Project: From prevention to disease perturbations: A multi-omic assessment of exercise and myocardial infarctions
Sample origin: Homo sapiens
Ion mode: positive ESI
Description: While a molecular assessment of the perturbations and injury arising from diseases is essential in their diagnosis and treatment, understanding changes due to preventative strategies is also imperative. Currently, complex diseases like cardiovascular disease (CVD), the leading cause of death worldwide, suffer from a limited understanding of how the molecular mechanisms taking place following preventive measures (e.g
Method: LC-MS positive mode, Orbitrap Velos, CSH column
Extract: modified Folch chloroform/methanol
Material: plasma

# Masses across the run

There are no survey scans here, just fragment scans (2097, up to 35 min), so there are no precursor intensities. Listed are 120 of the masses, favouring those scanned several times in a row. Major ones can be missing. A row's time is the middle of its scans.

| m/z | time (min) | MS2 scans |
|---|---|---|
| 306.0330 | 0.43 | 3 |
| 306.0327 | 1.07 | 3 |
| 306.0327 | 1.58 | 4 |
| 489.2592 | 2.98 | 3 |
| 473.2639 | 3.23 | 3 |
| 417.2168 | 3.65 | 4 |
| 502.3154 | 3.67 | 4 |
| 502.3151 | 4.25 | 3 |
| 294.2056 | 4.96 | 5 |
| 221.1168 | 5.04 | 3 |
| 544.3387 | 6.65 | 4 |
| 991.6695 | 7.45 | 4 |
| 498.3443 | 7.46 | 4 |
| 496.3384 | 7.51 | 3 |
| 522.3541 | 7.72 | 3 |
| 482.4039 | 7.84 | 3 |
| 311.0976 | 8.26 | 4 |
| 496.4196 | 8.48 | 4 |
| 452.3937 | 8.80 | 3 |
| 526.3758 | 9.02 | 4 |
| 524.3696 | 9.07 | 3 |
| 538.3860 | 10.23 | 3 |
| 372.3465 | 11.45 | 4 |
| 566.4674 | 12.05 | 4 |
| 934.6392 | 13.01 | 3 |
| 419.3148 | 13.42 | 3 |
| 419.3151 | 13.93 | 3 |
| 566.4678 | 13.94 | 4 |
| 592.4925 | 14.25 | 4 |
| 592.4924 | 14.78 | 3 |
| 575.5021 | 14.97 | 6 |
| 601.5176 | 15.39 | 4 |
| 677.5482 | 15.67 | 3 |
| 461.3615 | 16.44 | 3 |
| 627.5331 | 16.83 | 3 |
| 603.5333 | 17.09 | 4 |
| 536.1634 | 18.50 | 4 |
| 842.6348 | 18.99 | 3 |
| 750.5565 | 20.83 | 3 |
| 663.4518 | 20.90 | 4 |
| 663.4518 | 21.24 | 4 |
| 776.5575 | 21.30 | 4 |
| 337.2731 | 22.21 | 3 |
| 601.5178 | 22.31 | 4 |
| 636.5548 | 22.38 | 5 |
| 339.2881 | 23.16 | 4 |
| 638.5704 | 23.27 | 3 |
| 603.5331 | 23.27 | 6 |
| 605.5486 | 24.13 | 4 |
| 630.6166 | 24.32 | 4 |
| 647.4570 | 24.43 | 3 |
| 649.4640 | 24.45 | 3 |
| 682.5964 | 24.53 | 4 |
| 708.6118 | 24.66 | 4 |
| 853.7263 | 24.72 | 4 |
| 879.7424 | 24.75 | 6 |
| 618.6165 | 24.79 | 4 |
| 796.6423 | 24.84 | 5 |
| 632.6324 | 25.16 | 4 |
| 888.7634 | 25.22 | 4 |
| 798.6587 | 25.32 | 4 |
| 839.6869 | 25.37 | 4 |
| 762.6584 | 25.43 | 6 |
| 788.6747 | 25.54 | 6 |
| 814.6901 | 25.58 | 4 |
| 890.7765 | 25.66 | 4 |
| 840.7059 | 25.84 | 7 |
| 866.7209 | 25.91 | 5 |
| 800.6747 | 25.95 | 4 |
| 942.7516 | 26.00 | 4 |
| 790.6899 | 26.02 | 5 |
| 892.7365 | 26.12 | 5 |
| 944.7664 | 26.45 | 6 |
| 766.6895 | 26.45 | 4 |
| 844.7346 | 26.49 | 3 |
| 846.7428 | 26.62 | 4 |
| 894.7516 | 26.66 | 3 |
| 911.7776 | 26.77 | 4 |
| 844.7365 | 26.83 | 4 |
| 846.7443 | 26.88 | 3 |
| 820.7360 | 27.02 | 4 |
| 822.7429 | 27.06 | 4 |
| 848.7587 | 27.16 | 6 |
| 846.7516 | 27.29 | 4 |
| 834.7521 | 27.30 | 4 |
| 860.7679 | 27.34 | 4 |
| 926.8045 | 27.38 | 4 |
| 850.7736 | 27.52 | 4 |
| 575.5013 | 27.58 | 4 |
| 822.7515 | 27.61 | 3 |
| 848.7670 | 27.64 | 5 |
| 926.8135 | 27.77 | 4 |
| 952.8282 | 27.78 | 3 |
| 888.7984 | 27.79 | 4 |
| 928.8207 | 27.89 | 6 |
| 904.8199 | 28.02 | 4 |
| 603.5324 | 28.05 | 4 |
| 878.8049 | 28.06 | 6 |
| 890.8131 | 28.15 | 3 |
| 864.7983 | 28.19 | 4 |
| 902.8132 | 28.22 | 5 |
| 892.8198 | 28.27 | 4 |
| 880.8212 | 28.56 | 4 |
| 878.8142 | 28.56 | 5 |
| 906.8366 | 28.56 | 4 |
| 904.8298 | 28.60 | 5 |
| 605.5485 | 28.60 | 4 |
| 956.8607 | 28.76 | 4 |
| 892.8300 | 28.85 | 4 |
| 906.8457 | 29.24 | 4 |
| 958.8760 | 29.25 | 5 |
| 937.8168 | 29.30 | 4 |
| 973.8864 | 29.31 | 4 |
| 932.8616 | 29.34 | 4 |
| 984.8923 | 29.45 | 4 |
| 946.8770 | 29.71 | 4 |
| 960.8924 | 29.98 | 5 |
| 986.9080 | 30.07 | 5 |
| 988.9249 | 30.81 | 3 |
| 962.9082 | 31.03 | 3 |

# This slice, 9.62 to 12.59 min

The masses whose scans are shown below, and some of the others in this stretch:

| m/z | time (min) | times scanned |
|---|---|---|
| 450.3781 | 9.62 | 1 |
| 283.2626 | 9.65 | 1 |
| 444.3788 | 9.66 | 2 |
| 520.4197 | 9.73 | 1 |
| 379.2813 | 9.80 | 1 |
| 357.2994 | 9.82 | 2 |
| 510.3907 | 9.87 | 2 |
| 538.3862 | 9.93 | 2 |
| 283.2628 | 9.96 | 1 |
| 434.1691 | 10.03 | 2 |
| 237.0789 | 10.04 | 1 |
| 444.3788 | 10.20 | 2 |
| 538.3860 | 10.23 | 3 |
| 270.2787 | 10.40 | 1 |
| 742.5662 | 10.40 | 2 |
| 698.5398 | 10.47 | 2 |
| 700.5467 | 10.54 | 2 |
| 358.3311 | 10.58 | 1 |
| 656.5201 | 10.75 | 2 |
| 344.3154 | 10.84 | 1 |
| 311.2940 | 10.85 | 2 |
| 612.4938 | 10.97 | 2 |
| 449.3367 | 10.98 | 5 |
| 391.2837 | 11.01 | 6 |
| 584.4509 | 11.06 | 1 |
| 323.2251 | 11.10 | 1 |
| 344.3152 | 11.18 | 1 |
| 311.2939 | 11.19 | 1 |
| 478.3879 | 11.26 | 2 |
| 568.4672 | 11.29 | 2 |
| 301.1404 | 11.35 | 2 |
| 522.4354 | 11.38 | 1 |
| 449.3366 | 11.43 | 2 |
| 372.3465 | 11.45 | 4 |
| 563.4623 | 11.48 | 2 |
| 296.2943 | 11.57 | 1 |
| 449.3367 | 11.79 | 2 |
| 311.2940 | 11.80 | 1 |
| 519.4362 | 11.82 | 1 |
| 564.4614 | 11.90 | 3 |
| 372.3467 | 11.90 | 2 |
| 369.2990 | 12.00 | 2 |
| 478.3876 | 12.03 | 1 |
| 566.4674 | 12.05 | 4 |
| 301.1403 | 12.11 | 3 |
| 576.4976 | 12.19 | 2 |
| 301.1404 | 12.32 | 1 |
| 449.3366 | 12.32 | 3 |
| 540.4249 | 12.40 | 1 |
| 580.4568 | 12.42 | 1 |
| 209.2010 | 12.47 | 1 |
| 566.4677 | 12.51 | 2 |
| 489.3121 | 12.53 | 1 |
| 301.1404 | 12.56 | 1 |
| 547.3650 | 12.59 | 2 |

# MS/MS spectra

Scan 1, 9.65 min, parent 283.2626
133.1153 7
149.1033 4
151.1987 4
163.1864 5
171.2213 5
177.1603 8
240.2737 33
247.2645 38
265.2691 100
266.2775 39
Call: Ion formula probably C18H35O2+. Much of the strong signal is not assigned to this ion.

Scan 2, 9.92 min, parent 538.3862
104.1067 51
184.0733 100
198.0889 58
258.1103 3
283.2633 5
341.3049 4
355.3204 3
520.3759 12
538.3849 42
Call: LPC 19:0, C27H56NO7P, [M+H]+; lysophosphatidylcholine by its class-specific fragments. Branching and the place of the chain on the backbone are not determined.
Annotated peaks:
  104.1067 = C5H14NO+
  184.0733 = C5H15NO4P+
  198.0889 = C6H17NO4P+
  283.2633 = C18H35O2+
  520.3759 = C27H55NO6P+ loss of H2O
  538.3849 = C27H57NO7P+ (precursor)

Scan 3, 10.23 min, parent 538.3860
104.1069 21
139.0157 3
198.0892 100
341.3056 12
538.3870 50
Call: C27H57NO7P+; most likely C27H56NO7P as [M+H]+. No structure assigned. Confidence 0.87. Class: Glycerophospholipids.
Annotated peaks:
  104.1069 = C5H14NO+
  198.0892 = C6H17NO4P+
  341.3056 = C21H41O3+
  538.3870 = C27H57NO7P+ (precursor)
Structure candidates, most likely first:
  CCCCCCCCCCCCCCCCOCC(COP(=O)([O-])OCCC[N+](C)(C)C)OC(C)=O as [M+H]+: 7%
  CCCCCCCCCCCCCCCCOCC(COP(=O)(OC)OCC[N+](C)(C)C)OC(C)=O as [M]+: 4%
  CCCCCCCCCCCCCCCCCC(=O)OCC(O)COP(=O)([O-])OCCC[N+](C)(C)C as [M+H]+: 4%
  not listed: 85%

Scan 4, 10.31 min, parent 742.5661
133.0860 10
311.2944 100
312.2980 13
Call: Tentatively CCCCCCCCCCCCCCCCCC(=O)OCCOCCOCCOCCOCCOCCOCCOCCOCCOCCO or a related isomer (C38H76O12, [M+NH4]+). Confidence 0.69.
Annotated peaks:
  133.0860 = C6H13O3+
  311.2944 = C20H39O2+

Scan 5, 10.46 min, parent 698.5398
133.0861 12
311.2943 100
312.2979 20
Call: [M+NH4]+ of C36H72O11; probably CCCCCCCCCCCCCCCCCC(=O)OCCOCCOCCOCCOCCOCCOCCOCCOCCO or a near isomer. Confidence 0.73. Class: Fatty Acyls.
Annotated peaks:
  133.0861 = C6H13O3+
  311.2943 = C20H39O2+

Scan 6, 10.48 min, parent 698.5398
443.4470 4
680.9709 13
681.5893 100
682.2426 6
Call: Likely inorganic or metal-containing ion. Confidence 0.65.

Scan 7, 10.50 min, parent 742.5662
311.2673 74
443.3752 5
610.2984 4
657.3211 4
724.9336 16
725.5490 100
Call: Ion formula C38H80NO12+; adduct and structure open. This scan alone may not settle the call.

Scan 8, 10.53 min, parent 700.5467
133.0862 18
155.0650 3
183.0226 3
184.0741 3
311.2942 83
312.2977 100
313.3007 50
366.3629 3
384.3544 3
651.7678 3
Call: Ion formula probably C36H76NO11+. The selected precursor is its M+2 isotope peak.

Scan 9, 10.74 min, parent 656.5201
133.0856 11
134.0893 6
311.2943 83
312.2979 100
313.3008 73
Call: Likely inorganic or metal-containing ion. This scan alone may not settle the call. Confidence 0.78.

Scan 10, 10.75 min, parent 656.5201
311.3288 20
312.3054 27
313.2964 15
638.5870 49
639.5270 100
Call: Likely inorganic or metal-containing ion. Confidence 0.80.

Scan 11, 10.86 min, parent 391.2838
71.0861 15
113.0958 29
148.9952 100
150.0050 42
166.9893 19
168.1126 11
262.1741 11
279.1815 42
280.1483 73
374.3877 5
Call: Ion formula C24H39O4+; adduct and structure open. This scan alone may not settle the call. Much of the strong signal is not assigned to this ion.

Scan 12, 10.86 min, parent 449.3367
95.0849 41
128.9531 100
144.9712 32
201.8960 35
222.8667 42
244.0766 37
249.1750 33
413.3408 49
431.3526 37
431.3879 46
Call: Ion formula probably C26H45N2O4+. This scan alone may not settle the call.

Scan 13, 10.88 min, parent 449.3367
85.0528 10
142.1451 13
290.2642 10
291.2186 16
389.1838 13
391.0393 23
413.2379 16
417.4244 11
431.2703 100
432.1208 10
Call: Ion formula probably C26H45N2O4+. This scan alone may not settle the call. Much of the strong signal is not assigned to this ion.

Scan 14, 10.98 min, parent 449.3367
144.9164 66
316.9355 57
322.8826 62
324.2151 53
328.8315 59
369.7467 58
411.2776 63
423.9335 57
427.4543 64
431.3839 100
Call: Ion formula probably C26H45N2O4+. This scan alone may not settle the call.

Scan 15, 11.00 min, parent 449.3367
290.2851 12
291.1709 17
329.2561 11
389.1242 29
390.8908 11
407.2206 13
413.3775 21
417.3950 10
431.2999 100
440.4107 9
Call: Ion formula probably C26H45N2O4+. This scan alone may not settle the call.

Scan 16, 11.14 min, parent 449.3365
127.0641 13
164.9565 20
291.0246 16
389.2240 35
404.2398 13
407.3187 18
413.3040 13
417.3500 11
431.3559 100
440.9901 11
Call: Ion formula probably C26H45N2O4+. This scan alone may not settle the call. Much of the strong signal is not assigned to this ion.

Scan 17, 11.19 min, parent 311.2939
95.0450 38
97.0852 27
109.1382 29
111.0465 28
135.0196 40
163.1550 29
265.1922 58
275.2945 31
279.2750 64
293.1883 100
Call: Unknown.

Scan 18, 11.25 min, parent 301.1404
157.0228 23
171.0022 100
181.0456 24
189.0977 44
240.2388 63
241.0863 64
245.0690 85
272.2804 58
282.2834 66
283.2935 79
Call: Ion formula probably C16H22NaO4+. Much of the strong signal is not assigned to this ion.

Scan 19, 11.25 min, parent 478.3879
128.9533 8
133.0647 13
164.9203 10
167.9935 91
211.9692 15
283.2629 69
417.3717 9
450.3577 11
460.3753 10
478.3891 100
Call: Ion formula probably C29H52NO4+.

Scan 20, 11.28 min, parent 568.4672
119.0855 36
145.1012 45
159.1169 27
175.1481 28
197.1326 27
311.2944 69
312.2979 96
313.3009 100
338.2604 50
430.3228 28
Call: Fragments with one fitting formula: 159.1169 C12H15+, 145.1012 C11H13+, 119.0855 C9H11+.

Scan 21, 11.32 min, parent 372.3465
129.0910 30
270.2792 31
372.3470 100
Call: Ion formula C22H46NO3+; adduct and structure open. This scan alone may not settle the call. Confidence 0.91.
Annotated peaks:
  129.0910 = C7H13O2+
  270.2792 = C17H36NO+
  372.3470 = C22H46NO3+ (precursor)

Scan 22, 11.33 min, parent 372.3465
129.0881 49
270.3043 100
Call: Ion formula probably C22H46NO3+. This scan alone may not settle the call. Much of the strong signal is not assigned to this ion.

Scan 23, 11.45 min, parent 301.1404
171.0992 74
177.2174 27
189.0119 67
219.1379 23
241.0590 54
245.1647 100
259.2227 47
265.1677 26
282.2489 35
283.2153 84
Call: Ion formula probably C16H22NaO4+.

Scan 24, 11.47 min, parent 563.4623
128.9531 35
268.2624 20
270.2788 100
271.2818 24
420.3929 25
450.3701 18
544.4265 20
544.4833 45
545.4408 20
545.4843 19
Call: Not annotated.

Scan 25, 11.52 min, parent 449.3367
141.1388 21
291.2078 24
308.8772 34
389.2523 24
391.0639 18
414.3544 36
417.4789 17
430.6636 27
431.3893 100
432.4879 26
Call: Ion formula probably C26H45N2O4+. This scan alone may not settle the call. Much of the strong signal is not assigned to this ion.

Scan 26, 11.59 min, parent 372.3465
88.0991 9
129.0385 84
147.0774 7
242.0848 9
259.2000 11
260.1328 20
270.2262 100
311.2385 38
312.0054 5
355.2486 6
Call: Ion formula C22H46NO3+; adduct and structure open. This scan alone may not settle the call. Much of the strong signal is not assigned to this ion.

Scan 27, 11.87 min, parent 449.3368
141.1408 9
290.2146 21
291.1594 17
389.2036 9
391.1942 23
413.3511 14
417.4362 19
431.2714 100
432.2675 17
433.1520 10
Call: Ion formula probably C26H45N2O4+. This scan alone may not settle the call. Much of the strong signal is not assigned to this ion.

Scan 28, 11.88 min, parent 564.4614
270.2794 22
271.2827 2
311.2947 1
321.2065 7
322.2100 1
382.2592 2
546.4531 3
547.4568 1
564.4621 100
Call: Formula only (level 4): C34H61NO5, [M+H]+.
Annotated peaks:
  270.2794 = C17H36NO+
  311.2947 = C20H39O2+
  321.2065 = C19H29O4+
  382.2592 = C21H36NO5+
  546.4531 = C34H60NO4+ loss of H2O
  564.4621 = C34H62NO5+ (precursor)

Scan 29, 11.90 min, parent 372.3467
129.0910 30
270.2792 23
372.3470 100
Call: Ion formula probably C22H46NO3+. This scan alone may not settle the call. Confidence 0.78.
Annotated peaks:
  129.0910 = C7H13O2+
  270.2792 = C17H36NO+
  372.3470 = C22H46NO3+ (precursor)

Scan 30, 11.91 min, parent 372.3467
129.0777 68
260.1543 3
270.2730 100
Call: Ion formula probably C22H46NO3+. This scan alone may not settle the call. Much of the strong signal is not assigned to this ion.

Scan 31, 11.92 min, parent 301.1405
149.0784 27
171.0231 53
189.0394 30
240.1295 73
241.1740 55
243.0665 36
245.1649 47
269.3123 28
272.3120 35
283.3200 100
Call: Ion formula C16H22NaO4+; adduct and structure open. This scan alone may not settle the call.

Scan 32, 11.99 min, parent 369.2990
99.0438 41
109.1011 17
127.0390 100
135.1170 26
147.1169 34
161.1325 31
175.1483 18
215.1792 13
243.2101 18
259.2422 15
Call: Ion formula probably C22H41O4+. Confidence 0.88.
Annotated peaks:
  99.0438 = C5H7O2+
  109.1011 = C8H13+
  127.0390 = C6H7O3+
  135.1170 = C10H15+
  147.1169 = C11H15+
  161.1325 = C12H17+
  175.1483 = C13H19+
  259.2422 = C19H31+

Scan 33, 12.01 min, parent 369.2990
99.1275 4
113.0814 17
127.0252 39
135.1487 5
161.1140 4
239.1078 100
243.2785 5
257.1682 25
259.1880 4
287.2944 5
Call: Ion formula probably C22H41O4+. This scan alone may not settle the call. Much of the strong signal is not assigned to this ion.

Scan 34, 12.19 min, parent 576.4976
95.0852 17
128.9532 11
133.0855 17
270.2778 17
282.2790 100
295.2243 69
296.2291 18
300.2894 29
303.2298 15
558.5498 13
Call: Tentatively the lipid Cer 36:4;O3 (C36H65NO4, [M+H]+). Confidence 0.68.
Annotated peaks:
  95.0852 = C7H11+
  270.2778 = C17H36NO+
  282.2790 = C18H36NO+
  300.2894 = C18H38NO2+

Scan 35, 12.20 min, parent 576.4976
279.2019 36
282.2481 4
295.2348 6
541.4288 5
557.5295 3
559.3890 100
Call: Ion formula probably C36H66NO4+. This scan alone may not settle the call. Much of the strong signal is not assigned to this ion.

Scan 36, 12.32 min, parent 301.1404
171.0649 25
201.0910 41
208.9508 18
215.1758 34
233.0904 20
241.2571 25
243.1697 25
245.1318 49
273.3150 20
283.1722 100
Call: Ion formula probably C16H22NaO4+.

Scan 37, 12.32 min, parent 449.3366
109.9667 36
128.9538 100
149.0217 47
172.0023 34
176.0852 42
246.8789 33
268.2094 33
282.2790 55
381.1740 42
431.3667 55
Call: Ion formula probably C26H45N2O4+. This scan alone may not settle the call.

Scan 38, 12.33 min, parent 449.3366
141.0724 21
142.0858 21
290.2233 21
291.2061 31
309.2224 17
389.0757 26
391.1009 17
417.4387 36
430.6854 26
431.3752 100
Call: Ion formula probably C26H45N2O4+. This scan alone may not settle the call. Much of the strong signal is not assigned to this ion.

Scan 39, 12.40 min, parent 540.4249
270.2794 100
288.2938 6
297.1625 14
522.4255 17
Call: Ion formula probably C31H58NO6+. This scan alone may not settle the call. Confidence 0.81.
Annotated peaks:
  270.2794 = C17H36NO+

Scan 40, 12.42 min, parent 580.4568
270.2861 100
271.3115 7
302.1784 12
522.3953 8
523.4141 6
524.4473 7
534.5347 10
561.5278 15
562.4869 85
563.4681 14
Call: Ion formula probably C34H62NO6+. This scan alone may not settle the call. Much of the strong signal is not assigned to this ion.

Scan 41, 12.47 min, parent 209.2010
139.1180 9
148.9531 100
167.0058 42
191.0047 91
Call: Likely siloxane background ion. This scan alone may not settle the call. Confidence 0.88.

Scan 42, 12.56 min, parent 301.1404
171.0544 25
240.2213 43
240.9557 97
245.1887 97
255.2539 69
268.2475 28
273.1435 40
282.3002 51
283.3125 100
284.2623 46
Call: Ion formula probably C16H22NaO4+. This scan alone may not settle the call.

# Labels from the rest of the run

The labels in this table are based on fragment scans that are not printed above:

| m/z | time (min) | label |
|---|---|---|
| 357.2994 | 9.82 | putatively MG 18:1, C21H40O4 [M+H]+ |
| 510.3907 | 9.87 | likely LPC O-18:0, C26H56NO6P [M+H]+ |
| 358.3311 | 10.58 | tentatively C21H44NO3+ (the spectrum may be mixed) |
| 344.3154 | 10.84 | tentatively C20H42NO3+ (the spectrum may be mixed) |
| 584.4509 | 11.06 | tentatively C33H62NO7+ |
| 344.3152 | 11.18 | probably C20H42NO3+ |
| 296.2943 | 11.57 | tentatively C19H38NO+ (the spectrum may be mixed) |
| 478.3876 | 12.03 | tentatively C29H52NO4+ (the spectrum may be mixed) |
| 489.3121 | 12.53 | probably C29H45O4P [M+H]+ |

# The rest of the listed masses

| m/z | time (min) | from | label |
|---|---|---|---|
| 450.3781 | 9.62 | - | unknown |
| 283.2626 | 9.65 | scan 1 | tentatively C18H35O2+ (the spectrum may be mixed) |
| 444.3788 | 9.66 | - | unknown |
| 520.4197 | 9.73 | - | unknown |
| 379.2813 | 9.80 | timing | probably [M+Na]+ of the molecule that gives 357.2994 (putatively MG 18:1) |
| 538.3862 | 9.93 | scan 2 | LPC 19:0, C27H56NO7P [M+H]+ |
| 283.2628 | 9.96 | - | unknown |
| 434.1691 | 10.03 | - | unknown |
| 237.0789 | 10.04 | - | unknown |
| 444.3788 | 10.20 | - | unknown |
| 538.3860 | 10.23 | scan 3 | probably C27H56NO7P [M+H]+ |
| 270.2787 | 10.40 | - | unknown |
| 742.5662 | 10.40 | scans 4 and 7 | tentatively CCCCCCCCCCCCCCCCCC(=O)OCCOCCOCCOCCOCCOCCOCCOCCOCCOCCO or an isomer, C38H76O12 [M+NH4]+, usually a lab contaminant |
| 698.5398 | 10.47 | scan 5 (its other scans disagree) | likely CCCCCCCCCCCCCCCCCC(=O)OCCOCCOCCOCCOCCOCCOCCOCCOCCO or an isomer, C36H72O11 [M+NH4]+, usually a lab contaminant |
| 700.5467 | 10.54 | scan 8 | perhaps an isotope peak of C36H76NO11+ |
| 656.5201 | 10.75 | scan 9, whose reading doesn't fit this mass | unknown |
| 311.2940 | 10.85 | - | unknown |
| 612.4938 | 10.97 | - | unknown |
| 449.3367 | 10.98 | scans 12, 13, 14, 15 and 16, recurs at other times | tentatively C26H45N2O4+ (perhaps background, or a peak's tail) |
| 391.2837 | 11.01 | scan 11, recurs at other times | probably C24H39O4+ (the spectrum may be mixed) (perhaps background, or a peak's tail) |
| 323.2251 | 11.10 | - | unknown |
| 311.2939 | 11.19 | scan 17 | unknown |
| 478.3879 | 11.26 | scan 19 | tentatively C29H52NO4+ |
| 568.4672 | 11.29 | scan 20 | unknown |
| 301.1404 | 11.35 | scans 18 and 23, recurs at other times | tentatively C16H22NaO4+ (the spectrum may be mixed) (perhaps background, or a peak's tail) |
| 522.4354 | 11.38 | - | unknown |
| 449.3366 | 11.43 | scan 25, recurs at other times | tentatively C26H45N2O4+ (the spectrum may be mixed) (perhaps background, or a peak's tail) |
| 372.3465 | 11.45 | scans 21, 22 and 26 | probably C22H46NO3+ |
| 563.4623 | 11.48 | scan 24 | unknown |
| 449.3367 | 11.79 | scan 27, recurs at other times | tentatively C26H45N2O4+ (the spectrum may be mixed) (perhaps background, or a peak's tail) |
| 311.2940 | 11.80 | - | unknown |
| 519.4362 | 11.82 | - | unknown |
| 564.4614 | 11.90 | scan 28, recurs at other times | probably C34H61NO5 [M+H]+ (perhaps background, or a peak's tail) |
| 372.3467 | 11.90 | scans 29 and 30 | tentatively C22H46NO3+ |
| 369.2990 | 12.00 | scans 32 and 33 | tentatively C22H41O4+ |
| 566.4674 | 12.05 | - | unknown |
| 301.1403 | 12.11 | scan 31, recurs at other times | probably C16H22NaO4+ (perhaps background, or a peak's tail) |
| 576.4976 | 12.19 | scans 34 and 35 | tentatively Cer 36:4;O3, C36H65NO4 [M+H]+ |
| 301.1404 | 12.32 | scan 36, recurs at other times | tentatively C16H22NaO4+ (perhaps background, or a peak's tail) |
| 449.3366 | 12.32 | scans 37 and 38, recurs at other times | tentatively C26H45N2O4+ (perhaps background, or a peak's tail) |
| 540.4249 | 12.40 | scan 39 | tentatively C31H58NO6+ |
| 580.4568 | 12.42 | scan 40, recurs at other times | tentatively C34H62NO6+ (the spectrum may be mixed) (perhaps background, or a peak's tail) |
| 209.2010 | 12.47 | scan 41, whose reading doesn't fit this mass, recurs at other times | unknown (perhaps background, or a peak's tail) |
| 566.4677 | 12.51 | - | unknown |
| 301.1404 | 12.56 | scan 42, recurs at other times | tentatively C16H22NaO4+ (perhaps background, or a peak's tail) |
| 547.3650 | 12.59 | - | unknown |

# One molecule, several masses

- At 9.82 min, 2 masses probably come from one molecule, putatively MG 18:1 (C21H40O4): 357.2994 [M+H]+ and 379.2813 [M+Na]+.